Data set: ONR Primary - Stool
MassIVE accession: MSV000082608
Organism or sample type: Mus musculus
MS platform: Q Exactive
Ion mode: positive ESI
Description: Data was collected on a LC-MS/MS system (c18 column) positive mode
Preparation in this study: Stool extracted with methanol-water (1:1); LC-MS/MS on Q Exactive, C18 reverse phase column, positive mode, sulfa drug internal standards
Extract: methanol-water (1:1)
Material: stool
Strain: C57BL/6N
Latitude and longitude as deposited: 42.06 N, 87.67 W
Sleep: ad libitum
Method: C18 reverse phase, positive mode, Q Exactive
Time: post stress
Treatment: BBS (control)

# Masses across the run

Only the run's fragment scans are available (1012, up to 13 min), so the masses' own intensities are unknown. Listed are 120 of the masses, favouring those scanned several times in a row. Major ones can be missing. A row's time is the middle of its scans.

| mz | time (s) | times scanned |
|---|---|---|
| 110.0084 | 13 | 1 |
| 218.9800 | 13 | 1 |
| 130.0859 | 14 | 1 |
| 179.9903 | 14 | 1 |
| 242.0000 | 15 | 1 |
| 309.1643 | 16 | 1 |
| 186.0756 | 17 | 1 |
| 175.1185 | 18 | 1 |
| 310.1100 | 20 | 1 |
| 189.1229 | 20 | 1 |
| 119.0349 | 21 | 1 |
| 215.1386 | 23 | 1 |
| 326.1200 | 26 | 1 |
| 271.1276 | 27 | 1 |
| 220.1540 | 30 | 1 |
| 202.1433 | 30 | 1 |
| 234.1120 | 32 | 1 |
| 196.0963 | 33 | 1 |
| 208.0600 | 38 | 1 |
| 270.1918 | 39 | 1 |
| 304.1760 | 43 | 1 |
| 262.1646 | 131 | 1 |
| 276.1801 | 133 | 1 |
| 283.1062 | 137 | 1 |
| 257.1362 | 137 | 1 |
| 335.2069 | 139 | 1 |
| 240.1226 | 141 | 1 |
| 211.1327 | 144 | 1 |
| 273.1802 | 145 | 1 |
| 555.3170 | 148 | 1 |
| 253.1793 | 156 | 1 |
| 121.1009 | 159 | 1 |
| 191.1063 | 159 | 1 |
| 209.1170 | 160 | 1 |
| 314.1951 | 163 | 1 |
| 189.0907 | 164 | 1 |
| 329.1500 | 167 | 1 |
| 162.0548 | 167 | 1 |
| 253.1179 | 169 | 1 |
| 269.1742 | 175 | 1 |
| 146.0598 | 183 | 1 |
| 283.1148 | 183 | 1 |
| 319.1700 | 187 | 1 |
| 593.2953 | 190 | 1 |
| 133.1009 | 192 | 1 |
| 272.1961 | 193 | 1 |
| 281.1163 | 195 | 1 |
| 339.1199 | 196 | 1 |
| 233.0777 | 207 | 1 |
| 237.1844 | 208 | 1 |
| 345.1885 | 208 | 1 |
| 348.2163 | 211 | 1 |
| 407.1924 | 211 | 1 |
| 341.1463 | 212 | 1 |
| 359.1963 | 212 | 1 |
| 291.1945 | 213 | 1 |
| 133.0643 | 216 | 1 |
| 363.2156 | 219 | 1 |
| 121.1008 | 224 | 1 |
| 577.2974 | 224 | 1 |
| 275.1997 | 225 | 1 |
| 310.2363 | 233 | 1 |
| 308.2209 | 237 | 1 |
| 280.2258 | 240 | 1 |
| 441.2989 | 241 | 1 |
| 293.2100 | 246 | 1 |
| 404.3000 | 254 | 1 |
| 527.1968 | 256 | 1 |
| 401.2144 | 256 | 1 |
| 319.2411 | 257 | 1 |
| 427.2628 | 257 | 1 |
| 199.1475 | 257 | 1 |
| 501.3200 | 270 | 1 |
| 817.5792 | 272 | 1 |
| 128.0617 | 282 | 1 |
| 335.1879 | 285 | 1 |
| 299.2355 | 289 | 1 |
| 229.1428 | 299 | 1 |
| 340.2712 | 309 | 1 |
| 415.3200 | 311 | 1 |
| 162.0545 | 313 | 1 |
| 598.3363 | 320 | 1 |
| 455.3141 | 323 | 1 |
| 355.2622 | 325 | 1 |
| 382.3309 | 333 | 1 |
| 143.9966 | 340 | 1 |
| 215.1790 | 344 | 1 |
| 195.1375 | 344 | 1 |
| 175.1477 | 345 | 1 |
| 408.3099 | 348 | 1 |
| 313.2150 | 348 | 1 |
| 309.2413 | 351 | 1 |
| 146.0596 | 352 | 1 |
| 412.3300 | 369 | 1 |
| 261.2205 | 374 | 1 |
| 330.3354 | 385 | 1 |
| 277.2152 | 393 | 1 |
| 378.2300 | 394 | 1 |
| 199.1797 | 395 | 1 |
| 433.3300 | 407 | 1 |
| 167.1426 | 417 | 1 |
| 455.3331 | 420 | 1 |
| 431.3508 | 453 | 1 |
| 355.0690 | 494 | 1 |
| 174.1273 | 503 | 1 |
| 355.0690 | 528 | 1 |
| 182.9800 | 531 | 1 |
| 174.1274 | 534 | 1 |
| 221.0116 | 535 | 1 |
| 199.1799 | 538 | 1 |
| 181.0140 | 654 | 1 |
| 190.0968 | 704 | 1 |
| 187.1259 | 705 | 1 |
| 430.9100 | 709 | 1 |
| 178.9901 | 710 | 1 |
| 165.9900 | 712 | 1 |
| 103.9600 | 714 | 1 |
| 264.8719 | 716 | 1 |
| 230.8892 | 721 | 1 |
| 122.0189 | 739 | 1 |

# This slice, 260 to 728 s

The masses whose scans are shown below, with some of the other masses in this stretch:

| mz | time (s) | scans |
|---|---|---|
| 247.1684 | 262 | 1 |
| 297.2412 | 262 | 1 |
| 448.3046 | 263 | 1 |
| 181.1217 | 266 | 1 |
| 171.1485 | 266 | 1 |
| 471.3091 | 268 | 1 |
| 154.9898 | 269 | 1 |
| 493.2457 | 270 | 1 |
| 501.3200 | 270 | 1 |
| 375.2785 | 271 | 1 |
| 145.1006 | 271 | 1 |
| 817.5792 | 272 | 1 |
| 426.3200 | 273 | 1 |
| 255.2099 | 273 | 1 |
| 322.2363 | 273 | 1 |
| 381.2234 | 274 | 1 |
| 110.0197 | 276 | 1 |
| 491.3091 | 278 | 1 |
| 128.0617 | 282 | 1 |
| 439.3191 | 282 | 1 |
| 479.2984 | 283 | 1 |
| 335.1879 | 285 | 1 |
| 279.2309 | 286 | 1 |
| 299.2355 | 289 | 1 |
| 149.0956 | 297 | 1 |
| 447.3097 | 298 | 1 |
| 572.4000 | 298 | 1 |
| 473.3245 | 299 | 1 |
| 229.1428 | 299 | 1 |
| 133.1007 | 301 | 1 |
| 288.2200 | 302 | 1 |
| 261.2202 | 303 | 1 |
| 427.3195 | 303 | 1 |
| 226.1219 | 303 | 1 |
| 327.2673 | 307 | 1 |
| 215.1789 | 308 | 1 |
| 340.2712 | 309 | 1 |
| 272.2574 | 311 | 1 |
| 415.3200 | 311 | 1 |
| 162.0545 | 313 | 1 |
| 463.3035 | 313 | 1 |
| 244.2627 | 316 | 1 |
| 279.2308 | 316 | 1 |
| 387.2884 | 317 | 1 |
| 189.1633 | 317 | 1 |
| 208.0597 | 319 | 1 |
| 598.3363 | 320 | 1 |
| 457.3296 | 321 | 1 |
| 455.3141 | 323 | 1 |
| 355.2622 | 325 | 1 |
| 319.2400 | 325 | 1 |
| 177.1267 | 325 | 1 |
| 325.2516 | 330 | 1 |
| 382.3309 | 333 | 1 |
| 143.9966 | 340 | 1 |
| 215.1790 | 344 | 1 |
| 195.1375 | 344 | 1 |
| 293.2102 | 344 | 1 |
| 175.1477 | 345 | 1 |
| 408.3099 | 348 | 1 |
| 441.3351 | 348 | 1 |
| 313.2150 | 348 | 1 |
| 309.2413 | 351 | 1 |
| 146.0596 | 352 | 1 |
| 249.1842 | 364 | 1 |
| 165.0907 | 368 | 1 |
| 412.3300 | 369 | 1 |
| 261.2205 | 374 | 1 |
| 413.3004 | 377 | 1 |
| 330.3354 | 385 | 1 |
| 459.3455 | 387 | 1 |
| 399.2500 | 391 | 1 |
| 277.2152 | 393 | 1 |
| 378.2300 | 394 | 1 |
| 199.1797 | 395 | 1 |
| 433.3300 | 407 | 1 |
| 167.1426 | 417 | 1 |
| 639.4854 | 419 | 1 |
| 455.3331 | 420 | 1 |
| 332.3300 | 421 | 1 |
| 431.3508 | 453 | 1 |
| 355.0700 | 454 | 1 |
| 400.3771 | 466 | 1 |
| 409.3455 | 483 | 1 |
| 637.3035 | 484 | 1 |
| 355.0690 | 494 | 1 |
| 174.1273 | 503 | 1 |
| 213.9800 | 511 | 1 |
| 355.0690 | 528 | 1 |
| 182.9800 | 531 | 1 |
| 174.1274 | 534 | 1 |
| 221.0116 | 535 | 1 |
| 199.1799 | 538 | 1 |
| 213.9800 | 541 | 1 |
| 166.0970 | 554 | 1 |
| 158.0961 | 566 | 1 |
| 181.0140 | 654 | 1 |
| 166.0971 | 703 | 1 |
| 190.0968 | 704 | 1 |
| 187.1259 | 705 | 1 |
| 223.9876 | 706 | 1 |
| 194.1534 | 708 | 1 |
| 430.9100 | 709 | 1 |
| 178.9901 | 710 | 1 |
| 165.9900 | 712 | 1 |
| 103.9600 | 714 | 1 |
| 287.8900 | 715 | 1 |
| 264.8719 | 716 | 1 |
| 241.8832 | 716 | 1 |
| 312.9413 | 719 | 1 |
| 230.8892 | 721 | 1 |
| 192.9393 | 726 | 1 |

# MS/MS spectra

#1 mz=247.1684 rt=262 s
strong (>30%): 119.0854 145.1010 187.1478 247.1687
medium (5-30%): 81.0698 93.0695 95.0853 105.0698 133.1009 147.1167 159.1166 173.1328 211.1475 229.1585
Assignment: Mass differences fit H2O to 229.1585, 2 H2O to 211.1475, C2H4O2 to 187.1478. Low-mass fragments fit 173.1328 C13H17+, 159.1166 C12H15+, 147.1167 C11H15+, 145.1010 C11H13+, 133.1009 C10H13+, 119.0854 C9H11+, 105.0698 C8H9+, 95.0853 C7H11+, 93.0695 C7H9+, 81.0698 C6H9+.

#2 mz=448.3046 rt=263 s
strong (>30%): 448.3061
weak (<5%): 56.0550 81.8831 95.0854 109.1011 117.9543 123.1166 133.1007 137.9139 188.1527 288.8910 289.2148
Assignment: The ion is C26H42NO5+.

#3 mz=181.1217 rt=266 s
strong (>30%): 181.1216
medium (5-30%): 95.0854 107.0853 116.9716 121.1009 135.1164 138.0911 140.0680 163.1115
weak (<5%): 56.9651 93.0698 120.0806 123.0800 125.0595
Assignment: Mass differences fit H2O to 163.1115, CH2O2 to 135.1164, C4H8 to 125.0595, C2H4O2 to 121.1009. Tentative formulas, best first: C11H17O2+, score 0.89. Top candidate: [M+H]+ of C11H16O2. Under C11H17O2+: peaks explained: 163.1115 C11H15O+, 135.1164 C10H15+, 125.0595 C7H9O2+, 123.0800 C8H11O+, 121.1009 C9H13+, 107.0853 C8H11+, 95.0854 C7H11+, 93.0698 C7H9+.

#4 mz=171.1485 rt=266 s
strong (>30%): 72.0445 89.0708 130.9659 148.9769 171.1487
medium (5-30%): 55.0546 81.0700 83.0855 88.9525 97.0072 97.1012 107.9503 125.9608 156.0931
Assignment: [M+H]+ of C9H18N2O; best candidate, uncertain: 3-Cyclohexyl-1,1-dimethylurea, CN(C)C(=O)NC1CCCCC1.
Fragment ions:
  m/z 171.1487 C9H19N2O+ (precursor)
  m/z 97.1012 C7H13+ (C2H6N2O lost)
  m/z 89.0708 C3H9N2O+ (C6H10 lost)
  m/z 83.0855 C6H11+ (C3H8N2O lost)
  m/z 81.0700 C6H9+ (C3H10N2O lost)
  m/z 72.0445 C3H6NO+ (C6H13N lost)
  m/z 55.0546 C4H7+
Ranked candidates for C9H18N2O [M+H]+:
  0.58 3-Cyclohexyl-1,1-dimethylurea, CN(C)C(=O)NC1CCCCC1
  0.42 something else

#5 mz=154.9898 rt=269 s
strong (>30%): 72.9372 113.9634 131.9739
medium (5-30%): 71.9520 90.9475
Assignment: Reads as inorganic or metal-containing ion.

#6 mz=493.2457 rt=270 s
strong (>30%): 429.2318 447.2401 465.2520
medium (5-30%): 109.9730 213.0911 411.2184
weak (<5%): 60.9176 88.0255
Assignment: Mass differences fit CO to 465.2520, CH2O2 to 447.2401, CH2O2 + H2O to 429.2318. Tentative formulas, best first: C23H43O7P2+, score 0.27; C32H33N2O3+, score 0.20.

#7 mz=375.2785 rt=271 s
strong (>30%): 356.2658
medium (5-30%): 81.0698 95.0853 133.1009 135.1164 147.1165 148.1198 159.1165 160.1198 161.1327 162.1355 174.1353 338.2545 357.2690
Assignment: Low-mass fragments fit 161.1327 C12H17+, 159.1165 C12H15+, 147.1165 C11H15+, 135.1164 C10H15+, 133.1009 C10H13+, 95.0853 C7H11+, 81.0698 C6H9+.

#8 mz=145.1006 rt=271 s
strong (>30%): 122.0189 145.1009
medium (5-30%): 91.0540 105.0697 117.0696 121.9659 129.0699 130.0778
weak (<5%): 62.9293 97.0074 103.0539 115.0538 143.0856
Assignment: The ion is C11H13+.
Fragment ions:
  m/z 145.1009 C11H13+ (precursor)
  m/z 130.0778 C10H10+•
  m/z 129.0699 C10H9+ (CH4 lost)
  m/z 117.0696 C9H9+ (C2H4 lost)
  m/z 115.0538 C9H7+ (C2H6 lost)
  m/z 105.0697 C8H9+ (C3H4 lost)
  m/z 103.0539 C8H7+ (C3H6 lost)
  m/z 91.0540 C7H7+ (C4H6 lost)
Ranked candidates for C11H14O [M+H-H2O]+:
  0.07 4-methyl-1,2,3,4-tetrahydronaphthalen-1-ol, CC1CCC(O)c2ccccc21
  0.07 1-methyl-3,4-dihydro-2H-naphthalen-1-ol, CC1(O)CCCc2ccccc21
  0.03 2,2-dimethyl-1,3-dihydroinden-1-ol, CC1(C)Cc2ccccc2C1O
  0.83 something else

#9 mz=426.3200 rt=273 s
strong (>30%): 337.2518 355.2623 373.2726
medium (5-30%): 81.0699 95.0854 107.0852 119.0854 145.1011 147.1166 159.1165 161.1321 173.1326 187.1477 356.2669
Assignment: [M+NH4]+ of C24H40O5, probably Muricholic acid, CC(CCC(=O)O)C1CCC2C3C(O)C(O)C4CC(O)CCC4(C)C3CCC12C. Likely class: Steroids and steroid derivatives.
Fragment ions:
  m/z 373.2726 C24H37O3+ (2 H2O + NH3 lost)
  m/z 355.2623 C24H35O2+
  m/z 337.2518 C24H33O+
  m/z 187.1477 C14H19+
  m/z 173.1326 C13H17+
  m/z 161.1321 C12H17+
  m/z 159.1165 C12H15+
  m/z 147.1166 C11H15+
  m/z 145.1011 C11H13+
  m/z 119.0854 C9H11+
  m/z 107.0852 C8H11+
  m/z 95.0854 C7H11+
  m/z 81.0699 C6H9+
Ranked candidates for C24H40O5 [M+NH4]+:
  0.73 Muricholic acid, CC(CCC(=O)O)C1CCC2C3C(O)C(O)C4CC(O)CCC4(C)C3CCC12C
  0.05 CC(CCC(=O)O)C1CCC2C3C(O)CC4CC(O)CCC4(C)C3C(O)CC12C
  0.22 something else

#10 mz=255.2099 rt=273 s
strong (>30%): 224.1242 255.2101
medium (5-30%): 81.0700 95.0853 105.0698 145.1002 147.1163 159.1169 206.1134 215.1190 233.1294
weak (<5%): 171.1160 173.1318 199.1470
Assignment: The ion is C19H27+. A better scan would help confirm this.
Fragment ions:
  m/z 255.2101 C19H27+ (precursor)
  m/z 199.1470 C15H19+ (C4H8 lost)
  m/z 173.1318 C13H17+ (C6H10 lost)
  m/z 171.1160 C13H15+ (C6H12 lost)
  m/z 159.1169 C12H15+ (C7H12 lost)
  m/z 147.1163 C11H15+
  m/z 145.1002 C11H13+
  m/z 105.0698 C8H9+
  m/z 95.0853 C7H11+
  m/z 81.0700 C6H9+
Ranked candidates for C19H30O2 [M+H-2H2O]+:
  0.11 Androsterone, CC12CCC3C(CCC4CC(O)CCC43C)C1CCC2=O
  0.06 CC12C=CCC1C1C(O)CC3CC(O)CCC3(C)C1CC2
  0.83 something else

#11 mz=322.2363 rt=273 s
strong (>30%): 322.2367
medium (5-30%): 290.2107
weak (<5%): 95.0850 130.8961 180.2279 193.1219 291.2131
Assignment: Tentative composition C19H32NO3+. Another ion of the same compound would help confirm this.
Fragment ions:
  m/z 322.2367 C19H32NO3+ (precursor)
  m/z 290.2107 C18H28NO2+ (CH4O lost)
  m/z 193.1219 C12H17O2+
  m/z 95.0850 C7H11+

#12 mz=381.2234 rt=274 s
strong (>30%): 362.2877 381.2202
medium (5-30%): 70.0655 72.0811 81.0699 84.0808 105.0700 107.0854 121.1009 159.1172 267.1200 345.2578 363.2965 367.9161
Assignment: Low-mass fragments fit 159.1172 C12H15+, 121.1009 C9H13+, 107.0854 C8H11+, 105.0700 C8H9+, 84.0808 C5H10N+, 81.0699 C6H9+, 72.0811 C4H10N+, 70.0655 C4H8N+.

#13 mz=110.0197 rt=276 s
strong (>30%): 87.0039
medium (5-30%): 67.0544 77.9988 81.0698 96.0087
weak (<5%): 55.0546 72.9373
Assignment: Unknown.

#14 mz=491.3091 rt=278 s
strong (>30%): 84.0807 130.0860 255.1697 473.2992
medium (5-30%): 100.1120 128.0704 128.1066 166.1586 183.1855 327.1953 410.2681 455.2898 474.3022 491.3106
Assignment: Tentative composition C27H43N2O6+.
Fragment ions:
  m/z 491.3106 C27H43N2O6+ (precursor)
  m/z 473.2992 C27H41N2O5+ (H2O lost)
  m/z 455.2898 C27H39N2O4+ (2 H2O lost)
  m/z 410.2681 C26H36NO3+
  m/z 327.1953 C21H27O3+
  m/z 255.1697 C13H23N2O3+
  m/z 183.1855 C11H23N2+
  m/z 166.1586 C11H20N+
  m/z 130.0860 C6H12NO2+
  m/z 128.1066 C7H14NO+
  m/z 128.0704 C6H10NO2+
  m/z 100.1120 C6H14N+
  m/z 84.0807 C5H10N+

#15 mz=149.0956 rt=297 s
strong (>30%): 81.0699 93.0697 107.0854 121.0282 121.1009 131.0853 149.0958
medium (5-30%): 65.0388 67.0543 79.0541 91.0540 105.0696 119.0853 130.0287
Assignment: The ion is C10H13O+.
Fragment ions:
  m/z 149.0958 C10H13O+ (precursor)
  m/z 131.0853 C10H11+ (H2O lost)
  m/z 121.1009 C9H13+ (CO lost)
  m/z 119.0853 C9H11+ (CH2O lost)
  m/z 107.0854 C8H11+ (C2H2O lost)
  m/z 105.0696 C8H9+ (C2H4O lost)
  m/z 93.0697 C7H9+ (C3H4O lost)
  m/z 91.0540 C7H7+ (C3H6O lost)
  m/z 81.0699 C6H9+ (C4H4O lost)
  m/z 79.0541 C6H7+ (C4H6O lost)
  m/z 67.0543 C5H7+ (C5H6O lost)
  m/z 65.0388 C5H5+ (C5H8O lost)

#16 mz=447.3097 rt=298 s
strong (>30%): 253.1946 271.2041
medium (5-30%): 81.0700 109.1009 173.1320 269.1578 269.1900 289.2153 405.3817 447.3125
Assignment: The ion is C27H43O5+. Likely class: Steroids and steroid derivatives.
Fragment ions:
  m/z 447.3125 C27H43O5+ (precursor)
  m/z 289.2153 C19H29O2+
  m/z 271.2041 C19H27O+
  m/z 269.1900 C19H25O+
  m/z 253.1946 C19H25+
  m/z 173.1320 C13H17+
  m/z 109.1009 C8H13+
  m/z 81.0700 C6H9+

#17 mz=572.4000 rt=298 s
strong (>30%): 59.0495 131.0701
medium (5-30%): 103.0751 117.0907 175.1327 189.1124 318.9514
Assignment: Ion C27H58NO11+, likely [M+NH4]+ of C27H54O11; structure open.
Fragment ions:
  m/z 189.1124 C9H17O4+
  m/z 175.1327 C9H19O3+
  m/z 131.0701 C6H11O3+
  m/z 117.0907 C6H13O2+
  m/z 103.0751 C5H11O2+
  m/z 59.0495 C3H7O+
Ranked candidates for C27H54O11 [M+NH4]+:
  0.10 CC(O)COC(C)COC(C)COC(C)COC(C)COC(C)COC(C)COC(C)COC(C)C(=O)O (in silico)
  0.08 CC(O)COC(C)COC(C)COC(C)C(=O)OC(C)COC(C)COC(C)COC(C)COC(C)CO
  0.07 CC(O)COC(C)COC(C)COC(C)COC(C)COC(C)COC(C)COC(C)COCCC(=O)O
  0.75 something else

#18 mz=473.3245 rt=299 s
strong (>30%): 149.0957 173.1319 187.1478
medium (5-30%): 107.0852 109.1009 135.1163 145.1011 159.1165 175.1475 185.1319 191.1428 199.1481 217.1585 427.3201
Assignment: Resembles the [M+H]+ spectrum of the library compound (C=C(C)C1CCC2(C(=O)O)CCC3(C)C(CCC4C5(C)CCC(=O)C(C)(C)C5C(O)CC43C)C12, m/z 471.3469); the precursor differs by +O -CH2. That gives C29H44O5 ([M+H]+). Treat the relationship as a lead only.
Fragment ions:
  m/z 217.1585 C15H21O+
  m/z 199.1481 C15H19+
  m/z 191.1428 C13H19O+
  m/z 187.1478 C14H19+
  m/z 185.1319 C14H17+
  m/z 175.1475 C13H19+
  m/z 173.1319 C13H17+
  m/z 159.1165 C12H15+
  m/z 149.0957 C10H13O+
  m/z 145.1011 C11H13+
  m/z 135.1163 C10H15+
  m/z 109.1009 C8H13+
  m/z 107.0852 C8H11+

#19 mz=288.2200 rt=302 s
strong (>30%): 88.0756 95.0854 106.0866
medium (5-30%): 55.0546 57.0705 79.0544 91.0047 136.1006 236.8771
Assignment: Low-mass fragments fit 95.0854 C7H11+, 88.0756 C4H10NO+, 79.0544 C6H7+, 55.0546 C4H7+.

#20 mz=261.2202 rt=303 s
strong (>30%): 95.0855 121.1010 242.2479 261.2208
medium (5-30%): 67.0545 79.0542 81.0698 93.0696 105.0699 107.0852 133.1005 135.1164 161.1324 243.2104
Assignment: The ion is C18H29O+.
Fragment ions:
  m/z 261.2208 C18H29O+ (precursor)
  m/z 243.2104 C18H27+ (H2O lost)
  m/z 161.1324 C12H17+
  m/z 135.1164 C10H15+
  m/z 133.1005 C10H13+
  m/z 121.1010 C9H13+
  m/z 107.0852 C8H11+
  m/z 105.0699 C8H9+
  m/z 95.0855 C7H11+
  m/z 93.0696 C7H9+
  m/z 81.0698 C6H9+
  m/z 79.0542 C6H7+
  m/z 67.0545 C5H7+

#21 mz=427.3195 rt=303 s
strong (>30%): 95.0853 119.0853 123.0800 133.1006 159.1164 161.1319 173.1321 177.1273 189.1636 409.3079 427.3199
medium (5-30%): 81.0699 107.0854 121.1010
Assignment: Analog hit: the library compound | COC(=O)C1(C)CCC2(C)CCC3(C)C(=C2C1)CC(=O)C1C2(C)CCC(=O)C(C)(C)C2CCC13C | [M+H]+ | delta -56.0262 | -C3H4O. Ion C28H43O3+, neutral C28H42O3. The scaffold is a hypothesis.
Fragment ions:
  m/z 427.3199 C28H43O3+ (precursor)
  m/z 409.3079 C28H41O2+ (H2O lost)
  m/z 189.1636 C14H21+
  m/z 177.1273 C12H17O+
  m/z 173.1321 C13H17+
  m/z 161.1319 C12H17+
  m/z 159.1164 C12H15+
  m/z 133.1006 C10H13+
  m/z 123.0800 C8H11O+
  m/z 121.1010 C9H13+
  m/z 119.0853 C9H11+
  m/z 107.0854 C8H11+
  m/z 95.0853 C7H11+
  m/z 81.0699 C6H9+

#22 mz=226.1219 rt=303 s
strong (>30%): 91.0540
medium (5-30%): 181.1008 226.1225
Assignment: The ion is C15H16NO+.
Fragment ions:
  m/z 226.1225 C15H16NO+ (precursor)
  m/z 181.1008 C14H13+ (CH3NO lost)
  m/z 91.0540 C7H7+

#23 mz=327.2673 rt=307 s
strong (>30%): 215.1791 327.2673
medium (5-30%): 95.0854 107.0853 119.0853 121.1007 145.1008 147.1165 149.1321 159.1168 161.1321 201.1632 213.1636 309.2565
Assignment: The ion is C23H35O+. Likely class: Steroids and steroid derivatives.
Fragment ions:
  m/z 327.2673 C23H35O+ (precursor)
  m/z 309.2565 C23H33+ (H2O lost)
  m/z 215.1791 C16H23+
  m/z 213.1636 C16H21+
  m/z 201.1632 C15H21+
  m/z 161.1321 C12H17+
  m/z 159.1168 C12H15+
  m/z 149.1321 C11H17+
  m/z 147.1165 C11H15+
  m/z 145.1008 C11H13+
  m/z 121.1007 C9H13+
  m/z 119.0853 C9H11+
  m/z 107.0853 C8H11+
  m/z 95.0854 C7H11+
Ranked candidates for C23H34O [M+H]+:
  0.07 C=C1C=CCC23CCC4C(CCC5CC(O)CCC54C)C2CCC13
  0.06 C#CC(C)C1CCC2C3CC=C4CC(O)CCC4(C)C3CCC12C
  0.03 CC1CC(O)CC2CCC3=C4CCC5CCCCC5C4=CCC3C12
  0.84 something else

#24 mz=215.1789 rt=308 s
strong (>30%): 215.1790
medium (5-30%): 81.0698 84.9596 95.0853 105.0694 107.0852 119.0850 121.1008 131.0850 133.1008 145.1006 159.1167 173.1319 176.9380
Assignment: The ion is C16H23+.
Fragment ions:
  m/z 215.1790 C16H23+ (precursor)
  m/z 173.1319 C13H17+ (C3H6 lost)
  m/z 159.1167 C12H15+ (C4H8 lost)
  m/z 145.1006 C11H13+ (C5H10 lost)
  m/z 133.1008 C10H13+ (C6H10 lost)
  m/z 131.0850 C10H11+ (C6H12 lost)
  m/z 121.1008 C9H13+ (C7H10 lost)
  m/z 119.0850 C9H11+ (C7H12 lost)
  m/z 107.0852 C8H11+
  m/z 105.0694 C8H9+
  m/z 95.0853 C7H11+
  m/z 81.0698 C6H9+

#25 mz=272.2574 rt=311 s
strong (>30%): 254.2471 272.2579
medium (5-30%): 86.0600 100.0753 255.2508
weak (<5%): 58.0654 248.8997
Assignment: Ion C16H34NO2+, likely [M+H]+ of C16H33NO2; structure open.
Fragment ions:
  m/z 272.2579 C16H34NO2+ (precursor)
  m/z 254.2471 C16H32NO+ (H2O lost)
  m/z 100.0753 C5H10NO+
  m/z 86.0600 C4H8NO+
  m/z 58.0654 C3H8N+
Ranked candidates for C16H33NO2 [M+H]+:
  0.11 CCCCCCCCCCCCN1CCOC(O)C1 (in silico)
  0.89 something else

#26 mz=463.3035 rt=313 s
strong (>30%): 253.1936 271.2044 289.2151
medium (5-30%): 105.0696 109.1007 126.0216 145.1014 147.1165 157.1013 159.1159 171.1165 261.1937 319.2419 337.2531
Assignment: Ion C27H43O6+, likely [M+H]+ of C27H42O6; structure open.
Fragment ions:
  m/z 337.2531 C24H33O+
  m/z 319.2419 C24H31+
  m/z 289.2151 C19H29O2+
  m/z 271.2044 C19H27O+
  m/z 253.1936 C19H25+
  m/z 171.1165 C13H15+
  m/z 159.1159 C12H15+
  m/z 157.1013 C12H13+
  m/z 147.1165 C11H15+
  m/z 145.1014 C11H13+
  m/z 109.1007 C8H13+
  m/z 105.0696 C8H9+

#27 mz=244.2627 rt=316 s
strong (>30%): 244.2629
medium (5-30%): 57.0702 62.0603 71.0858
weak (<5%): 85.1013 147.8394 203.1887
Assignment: Ion C15H34NO+, likely [M+H]+ of C15H33NO; structure open.
Fragment ions:
  m/z 244.2629 C15H34NO+ (precursor)
  m/z 85.1013 C6H13+
  m/z 71.0858 C5H11+
  m/z 62.0603 C2H8NO+
  m/z 57.0702 C4H9+
Ranked candidates for C15H33NO [M+H]+:
  0.16 2-(tridecan-2-ylamino)ethanol, CCCCCCCCCCCC(C)NCCO
  0.84 something else

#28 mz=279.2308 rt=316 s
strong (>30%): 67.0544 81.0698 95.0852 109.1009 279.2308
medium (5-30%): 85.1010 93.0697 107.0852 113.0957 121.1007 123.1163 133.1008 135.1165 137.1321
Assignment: The ion is C18H31O2+. Likely class: Fatty Acyls.
Fragment ions:
  m/z 279.2308 C18H31O2+ (precursor)
  m/z 137.1321 C10H17+
  m/z 135.1165 C10H15+
  m/z 133.1008 C10H13+
  m/z 123.1163 C9H15+
  m/z 121.1007 C9H13+
  m/z 113.0957 C7H13O+
  m/z 109.1009 C8H13+
  m/z 107.0852 C8H11+
  m/z 95.0852 C7H11+
  m/z 93.0697 C7H9+
  m/z 85.1010 C6H13+
  m/z 81.0698 C6H9+
  m/z 67.0544 C5H7+

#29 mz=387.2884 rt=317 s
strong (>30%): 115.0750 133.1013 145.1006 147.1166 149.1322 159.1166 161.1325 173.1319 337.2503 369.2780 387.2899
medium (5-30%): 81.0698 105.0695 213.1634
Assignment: The ion is C25H39O3+. Likely class: Steroids and steroid derivatives.
Fragment ions:
  m/z 387.2899 C25H39O3+ (precursor)
  m/z 369.2780 C25H37O2+ (H2O lost)
  m/z 337.2503 C24H33O+
  m/z 213.1634 C16H21+
  m/z 173.1319 C13H17+
  m/z 161.1325 C12H17+
  m/z 159.1166 C12H15+
  m/z 149.1322 C11H17+
  m/z 147.1166 C11H15+
  m/z 145.1006 C11H13+
  m/z 133.1013 C10H13+
  m/z 115.0750 C6H11O2+
  m/z 105.0695 C8H9+
  m/z 81.0698 C6H9+

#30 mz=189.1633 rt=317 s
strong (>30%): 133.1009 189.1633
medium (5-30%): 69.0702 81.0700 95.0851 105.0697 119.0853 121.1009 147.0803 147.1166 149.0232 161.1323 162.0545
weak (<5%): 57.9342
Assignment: The ion is C14H21+.
Fragment ions:
  m/z 189.1633 C14H21+ (precursor)
  m/z 161.1323 C12H17+ (C2H4 lost)
  m/z 147.1166 C11H15+ (C3H6 lost)
  m/z 133.1009 C10H13+ (C4H8 lost)
  m/z 121.1009 C9H13+ (C5H8 lost)
  m/z 119.0853 C9H11+ (C5H10 lost)
  m/z 105.0697 C8H9+ (C6H12 lost)
  m/z 95.0851 C7H11+ (C7H10 lost)
  m/z 81.0700 C6H9+
  m/z 69.0702 C5H9+
Ranked candidates for C14H22O [M+H-H2O]+:
  0.06 C=C(C)C1CCC2(C)CCC(O)C=C2C1
  0.03 CC1(O)CCC2C=CCC3C(C21)C3(C)C (in silico)
  0.03 CC1=CC2(C=CC(C)O2)C(C(C)C)CC1
  0.88 something else

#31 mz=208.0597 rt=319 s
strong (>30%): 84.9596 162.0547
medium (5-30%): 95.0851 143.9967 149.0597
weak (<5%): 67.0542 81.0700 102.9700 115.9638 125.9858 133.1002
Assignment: Ion C10H10NO4+, likely [M+H]+ of C10H9NO4; structure open.
Fragment ions:
  m/z 162.0547 C9H8NO2+ (CH2O2 lost)
  m/z 149.0597 C9H9O2+ (CHNO2 lost)
Ranked candidates for C10H9NO4 [M+H]+:
  0.09 2-(6-hydroxy-2-oxo-1,3-dihydroindol-3-yl)acetic acid, O=C(O)CC1C(=O)Nc2cc(O)ccc21
  0.06 2-(7-hydroxy-2-oxo-1,3-dihydroindol-3-yl)acetic acid, O=C(O)CC1C(=O)Nc2c(O)cccc21
  0.04 2-(5-hydroxy-2-oxo-1,3-dihydroindol-3-yl)acetic acid, O=C(O)CC1C(=O)Nc2ccc(O)cc21 (in silico)
  0.03 2-(5,6-dihydroxy-1H-indol-3-yl)acetic acid, O=C(O)Cc1c[nH]c2cc(O)c(O)cc12
  0.78 something else

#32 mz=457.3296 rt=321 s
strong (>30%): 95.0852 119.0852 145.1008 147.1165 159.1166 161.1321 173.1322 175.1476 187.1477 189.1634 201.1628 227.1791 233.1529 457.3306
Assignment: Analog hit: Asiatic Acid | CC1CCC2(C(=O)O)CCC3(C)C(=CCC4C5(C)CC(O)C(O)C(C)(CO)C5CCC43C)C2C1C | [M+H-H2O]+ | delta -14.0157 | -CH2. That gives C29H45O4+. The scaffold is a hypothesis.
Fragment ions:
  m/z 457.3306 C29H45O4+ (precursor)
  m/z 233.1529 C15H21O2+
  m/z 201.1628 C15H21+
  m/z 189.1634 C14H21+
  m/z 187.1477 C14H19+
  m/z 175.1476 C13H19+
  m/z 173.1322 C13H17+
  m/z 161.1321 C12H17+
  m/z 159.1166 C12H15+
  m/z 147.1165 C11H15+
  m/z 145.1008 C11H13+
  m/z 119.0852 C9H11+
  m/z 95.0852 C7H11+

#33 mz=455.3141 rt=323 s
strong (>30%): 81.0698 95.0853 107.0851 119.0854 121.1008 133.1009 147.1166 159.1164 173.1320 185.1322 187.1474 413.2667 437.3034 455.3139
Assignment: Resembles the [M+H-H2O]+ spectrum of terpestacin (CC1=CCC2(C)C(=O)C(O)=C(C(C)CO)C2CC=C(C)C(O)CCC(C)=CCC1, m/z 385.2737); the precursor differs by +C4H6O. That gives C29H43O4+. The link is tentative.
Fragment ions:
  m/z 455.3139 C29H43O4+ (precursor)
  m/z 437.3034 C29H41O3+ (H2O lost)
  m/z 187.1474 C14H19+
  m/z 185.1322 C14H17+
  m/z 173.1320 C13H17+
  m/z 159.1164 C12H15+
  m/z 147.1166 C11H15+
  m/z 133.1009 C10H13+
  m/z 121.1008 C9H13+
  m/z 119.0854 C9H11+
  m/z 107.0851 C8H11+
  m/z 95.0853 C7H11+
  m/z 81.0698 C6H9+

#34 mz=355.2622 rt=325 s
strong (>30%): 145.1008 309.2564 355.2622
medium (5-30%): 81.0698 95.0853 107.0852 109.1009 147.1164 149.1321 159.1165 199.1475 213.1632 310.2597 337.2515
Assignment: The ion is C24H35O2+. Likely class: Steroids and steroid derivatives.
Fragment ions:
  m/z 355.2622 C24H35O2+ (precursor)
  m/z 337.2515 C24H33O+ (H2O lost)
  m/z 309.2564 C23H33+ (CH2O2 lost)
  m/z 213.1632 C16H21+
  m/z 199.1475 C15H19+
  m/z 159.1165 C12H15+
  m/z 149.1321 C11H17+
  m/z 147.1164 C11H15+
  m/z 145.1008 C11H13+
  m/z 109.1009 C8H13+
  m/z 107.0852 C8H11+
  m/z 95.0853 C7H11+
  m/z 81.0698 C6H9+

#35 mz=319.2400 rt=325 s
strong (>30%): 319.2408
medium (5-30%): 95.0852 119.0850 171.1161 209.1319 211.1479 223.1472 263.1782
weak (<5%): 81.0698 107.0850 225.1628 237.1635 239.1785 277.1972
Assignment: The ion is C24H31+.
Fragment ions:
  m/z 319.2408 C24H31+ (precursor)
  m/z 263.1782 C20H23+ (C4H8 lost)
  m/z 239.1785 C18H23+ (C6H8 lost)
  m/z 237.1635 C18H21+ (C6H10 lost)
  m/z 225.1628 C17H21+ (C7H10 lost)
  m/z 223.1472 C17H19+ (C7H12 lost)
  m/z 211.1479 C16H19+
  m/z 209.1319 C16H17+
  m/z 171.1161 C13H15+
  m/z 119.0850 C9H11+
  m/z 107.0850 C8H11+
  m/z 95.0852 C7H11+
  m/z 81.0698 C6H9+

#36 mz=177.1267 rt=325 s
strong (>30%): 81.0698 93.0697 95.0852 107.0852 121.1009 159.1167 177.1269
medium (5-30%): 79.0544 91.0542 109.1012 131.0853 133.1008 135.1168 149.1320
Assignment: The ion is C12H17O+.
Fragment ions:
  m/z 177.1269 C12H17O+ (precursor)
  m/z 159.1167 C12H15+ (H2O lost)
  m/z 149.1320 C11H17+ (CO lost)
  m/z 135.1168 C10H15+ (C2H2O lost)
  m/z 133.1008 C10H13+ (C2H4O lost)
  m/z 131.0853 C10H11+ (C2H6O lost)
  m/z 121.1009 C9H13+ (C3H4O lost)
  m/z 109.1012 C8H13+ (C4H4O lost)
  m/z 107.0852 C8H11+ (C4H6O lost)
  m/z 95.0852 C7H11+ (C5H6O lost)
  m/z 93.0697 C7H9+ (C5H8O lost)
  m/z 91.0542 C7H7+ (C5H10O lost)
  m/z 81.0698 C6H9+ (C6H8O lost)
  m/z 79.0544 C6H7+ (C6H10O lost)

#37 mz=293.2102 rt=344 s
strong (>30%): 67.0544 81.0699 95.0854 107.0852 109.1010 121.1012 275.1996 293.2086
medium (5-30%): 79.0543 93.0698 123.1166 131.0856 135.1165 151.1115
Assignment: Lipid FA 18:2;O3 (C18H32O5, [M+H-2H2O]+), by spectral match. Compound class: fatty acid.
Fragment ions:
  m/z 293.2086 C18H29O3+ (precursor)
  m/z 275.1996 C18H27O2+ (H2O lost)
  m/z 151.1115 C10H15O+
  m/z 135.1165 C10H15+
  m/z 131.0856 C10H11+
  m/z 123.1166 C9H15+
  m/z 121.1012 C9H13+
  m/z 109.1010 C8H13+
  m/z 107.0852 C8H11+
  m/z 95.0854 C7H11+
  m/z 93.0698 C7H9+
  m/z 81.0699 C6H9+
  m/z 79.0543 C6H7+
  m/z 67.0544 C5H7+

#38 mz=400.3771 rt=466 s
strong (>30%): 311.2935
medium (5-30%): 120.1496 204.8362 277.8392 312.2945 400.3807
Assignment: The ion is C24H50NO3+.
Fragment ions:
  m/z 400.3807 C24H50NO3+ (precursor)
  m/z 311.2935 C20H39O2+ (C4H11NO lost)

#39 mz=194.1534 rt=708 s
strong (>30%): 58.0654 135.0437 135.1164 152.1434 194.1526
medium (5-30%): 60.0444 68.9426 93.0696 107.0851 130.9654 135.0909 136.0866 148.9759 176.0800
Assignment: Ion C12H20NO+, likely [M+H]+ of C12H19NO; structure open.

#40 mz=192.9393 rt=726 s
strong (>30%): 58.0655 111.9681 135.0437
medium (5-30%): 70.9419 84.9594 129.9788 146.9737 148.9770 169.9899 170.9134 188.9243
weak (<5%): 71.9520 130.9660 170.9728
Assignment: Reads as inorganic or metal-containing ion.

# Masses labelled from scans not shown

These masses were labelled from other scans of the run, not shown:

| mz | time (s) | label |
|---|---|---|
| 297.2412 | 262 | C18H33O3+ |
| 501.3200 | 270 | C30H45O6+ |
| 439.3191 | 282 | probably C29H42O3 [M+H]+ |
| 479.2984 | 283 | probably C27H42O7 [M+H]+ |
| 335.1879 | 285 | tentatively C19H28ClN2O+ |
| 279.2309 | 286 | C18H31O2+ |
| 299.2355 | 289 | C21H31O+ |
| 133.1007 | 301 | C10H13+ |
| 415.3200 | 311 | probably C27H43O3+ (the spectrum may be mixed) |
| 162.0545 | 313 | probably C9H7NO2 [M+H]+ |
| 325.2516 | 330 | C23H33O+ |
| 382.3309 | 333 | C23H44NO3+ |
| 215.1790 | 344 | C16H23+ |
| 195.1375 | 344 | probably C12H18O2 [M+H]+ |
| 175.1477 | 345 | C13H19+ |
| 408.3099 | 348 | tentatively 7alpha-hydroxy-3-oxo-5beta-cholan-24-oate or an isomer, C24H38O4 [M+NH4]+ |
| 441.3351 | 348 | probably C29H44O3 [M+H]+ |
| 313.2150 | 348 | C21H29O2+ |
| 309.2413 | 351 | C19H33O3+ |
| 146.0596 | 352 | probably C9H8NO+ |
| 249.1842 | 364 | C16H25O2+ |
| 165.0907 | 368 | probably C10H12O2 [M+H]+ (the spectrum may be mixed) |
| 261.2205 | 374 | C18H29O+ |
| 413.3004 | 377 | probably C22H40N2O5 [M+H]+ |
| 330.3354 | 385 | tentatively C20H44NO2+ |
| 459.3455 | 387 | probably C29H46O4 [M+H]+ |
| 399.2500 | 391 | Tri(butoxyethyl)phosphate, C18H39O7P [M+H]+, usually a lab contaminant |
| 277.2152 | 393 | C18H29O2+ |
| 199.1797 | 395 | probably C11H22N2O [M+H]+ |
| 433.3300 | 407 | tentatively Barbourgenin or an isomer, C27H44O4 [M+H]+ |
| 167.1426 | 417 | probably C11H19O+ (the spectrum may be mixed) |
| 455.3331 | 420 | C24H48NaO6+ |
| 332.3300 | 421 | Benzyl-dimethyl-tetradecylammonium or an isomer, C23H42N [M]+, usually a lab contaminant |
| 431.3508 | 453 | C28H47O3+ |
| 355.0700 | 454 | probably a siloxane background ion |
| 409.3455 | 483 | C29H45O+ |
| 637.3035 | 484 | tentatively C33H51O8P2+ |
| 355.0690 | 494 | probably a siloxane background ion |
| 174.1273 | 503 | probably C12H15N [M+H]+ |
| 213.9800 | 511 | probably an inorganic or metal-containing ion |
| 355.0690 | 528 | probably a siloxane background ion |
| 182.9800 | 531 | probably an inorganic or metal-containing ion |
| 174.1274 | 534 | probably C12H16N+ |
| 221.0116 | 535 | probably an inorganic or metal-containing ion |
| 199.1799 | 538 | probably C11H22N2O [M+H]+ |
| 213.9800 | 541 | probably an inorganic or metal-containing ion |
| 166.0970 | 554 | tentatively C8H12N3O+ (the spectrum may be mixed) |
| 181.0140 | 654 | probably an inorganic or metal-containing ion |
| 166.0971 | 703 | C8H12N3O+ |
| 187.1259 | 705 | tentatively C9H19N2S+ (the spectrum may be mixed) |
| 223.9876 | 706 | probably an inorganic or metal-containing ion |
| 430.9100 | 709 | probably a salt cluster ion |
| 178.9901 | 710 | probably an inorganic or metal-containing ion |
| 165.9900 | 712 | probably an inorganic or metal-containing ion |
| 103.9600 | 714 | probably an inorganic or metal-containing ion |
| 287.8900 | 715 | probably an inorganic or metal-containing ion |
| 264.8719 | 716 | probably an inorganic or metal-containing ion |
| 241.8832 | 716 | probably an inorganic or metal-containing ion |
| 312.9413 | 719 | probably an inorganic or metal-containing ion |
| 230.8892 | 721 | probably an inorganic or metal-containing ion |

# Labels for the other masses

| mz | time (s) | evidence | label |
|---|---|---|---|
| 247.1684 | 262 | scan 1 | unlabelled |
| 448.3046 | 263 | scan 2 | probably C26H42NO5+ |
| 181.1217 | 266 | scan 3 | unlabelled |
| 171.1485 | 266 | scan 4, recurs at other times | tentatively 3-Cyclohexyl-1,1-dimethylurea, C9H18N2O [M+H]+ (perhaps background, or a peak's tail) |
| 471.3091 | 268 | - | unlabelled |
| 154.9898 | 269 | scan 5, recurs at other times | probably an inorganic or metal-containing ion (perhaps background, or a peak's tail) |
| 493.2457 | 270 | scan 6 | unlabelled |
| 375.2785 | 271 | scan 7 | unlabelled |
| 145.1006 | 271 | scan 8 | C11H13+ |
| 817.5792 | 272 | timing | probably [2M+H]+ of the molecule that gives 426.3200 (likely Muricholic acid) |
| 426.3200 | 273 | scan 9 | likely Muricholic acid, C24H40O5 [M+NH4]+ |
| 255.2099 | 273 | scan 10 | probably C19H27+ |
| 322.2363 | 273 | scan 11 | tentatively C19H32NO3+ |
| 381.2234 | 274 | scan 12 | unlabelled |
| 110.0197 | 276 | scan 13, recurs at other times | unlabelled (perhaps background, or a peak's tail) |
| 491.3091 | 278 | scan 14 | tentatively C27H43N2O6+ |
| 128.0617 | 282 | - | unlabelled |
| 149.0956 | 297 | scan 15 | C10H13O+ |
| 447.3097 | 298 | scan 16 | C27H43O5+ |
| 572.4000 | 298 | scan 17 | probably C27H54O11 [M+NH4]+ |
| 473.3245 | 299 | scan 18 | probably C29H44O5 [M+H]+ |
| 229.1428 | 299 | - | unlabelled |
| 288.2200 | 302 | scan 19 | unlabelled |
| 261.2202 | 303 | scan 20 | C18H29O+ |
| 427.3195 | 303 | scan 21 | probably C28H42O3 [M+H]+ |
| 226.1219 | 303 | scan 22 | C15H16NO+ |
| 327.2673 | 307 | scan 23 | C23H35O+ |
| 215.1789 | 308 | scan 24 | C16H23+ |
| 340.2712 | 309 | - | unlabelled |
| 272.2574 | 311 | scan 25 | probably C16H33NO2 [M+H]+ |
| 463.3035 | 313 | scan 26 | probably C27H42O6 [M+H]+ |
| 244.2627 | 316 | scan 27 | probably C15H33NO [M+H]+ |
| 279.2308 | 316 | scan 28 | C18H31O2+ |
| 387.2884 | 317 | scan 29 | C25H39O3+ |
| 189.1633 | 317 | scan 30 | C14H21+ |
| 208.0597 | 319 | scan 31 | probably C10H9NO4 [M+H]+ |
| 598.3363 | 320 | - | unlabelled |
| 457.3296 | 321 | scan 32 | C29H45O4+ |
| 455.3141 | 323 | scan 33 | C29H43O4+ |
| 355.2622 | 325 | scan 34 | C24H35O2+ |
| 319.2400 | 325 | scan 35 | C24H31+ |
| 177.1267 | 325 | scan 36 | C12H17O+ |
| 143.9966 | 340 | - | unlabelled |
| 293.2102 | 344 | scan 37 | putatively FA 18:2;O3, C18H32O5 [M+H-2H2O]+ |
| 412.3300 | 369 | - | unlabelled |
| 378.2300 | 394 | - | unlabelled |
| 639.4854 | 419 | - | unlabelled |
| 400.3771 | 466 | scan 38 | C24H50NO3+ |
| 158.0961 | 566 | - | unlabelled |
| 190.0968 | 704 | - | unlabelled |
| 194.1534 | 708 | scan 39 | probably C12H19NO [M+H]+ |
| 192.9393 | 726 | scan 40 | probably an inorganic or metal-containing ion |

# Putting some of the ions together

- At 273 s, 2 masses probably come from one molecule, likely Muricholic acid (C24H40O5): 426.3200 [M+NH4]+ and 817.5792 [2M+H]+.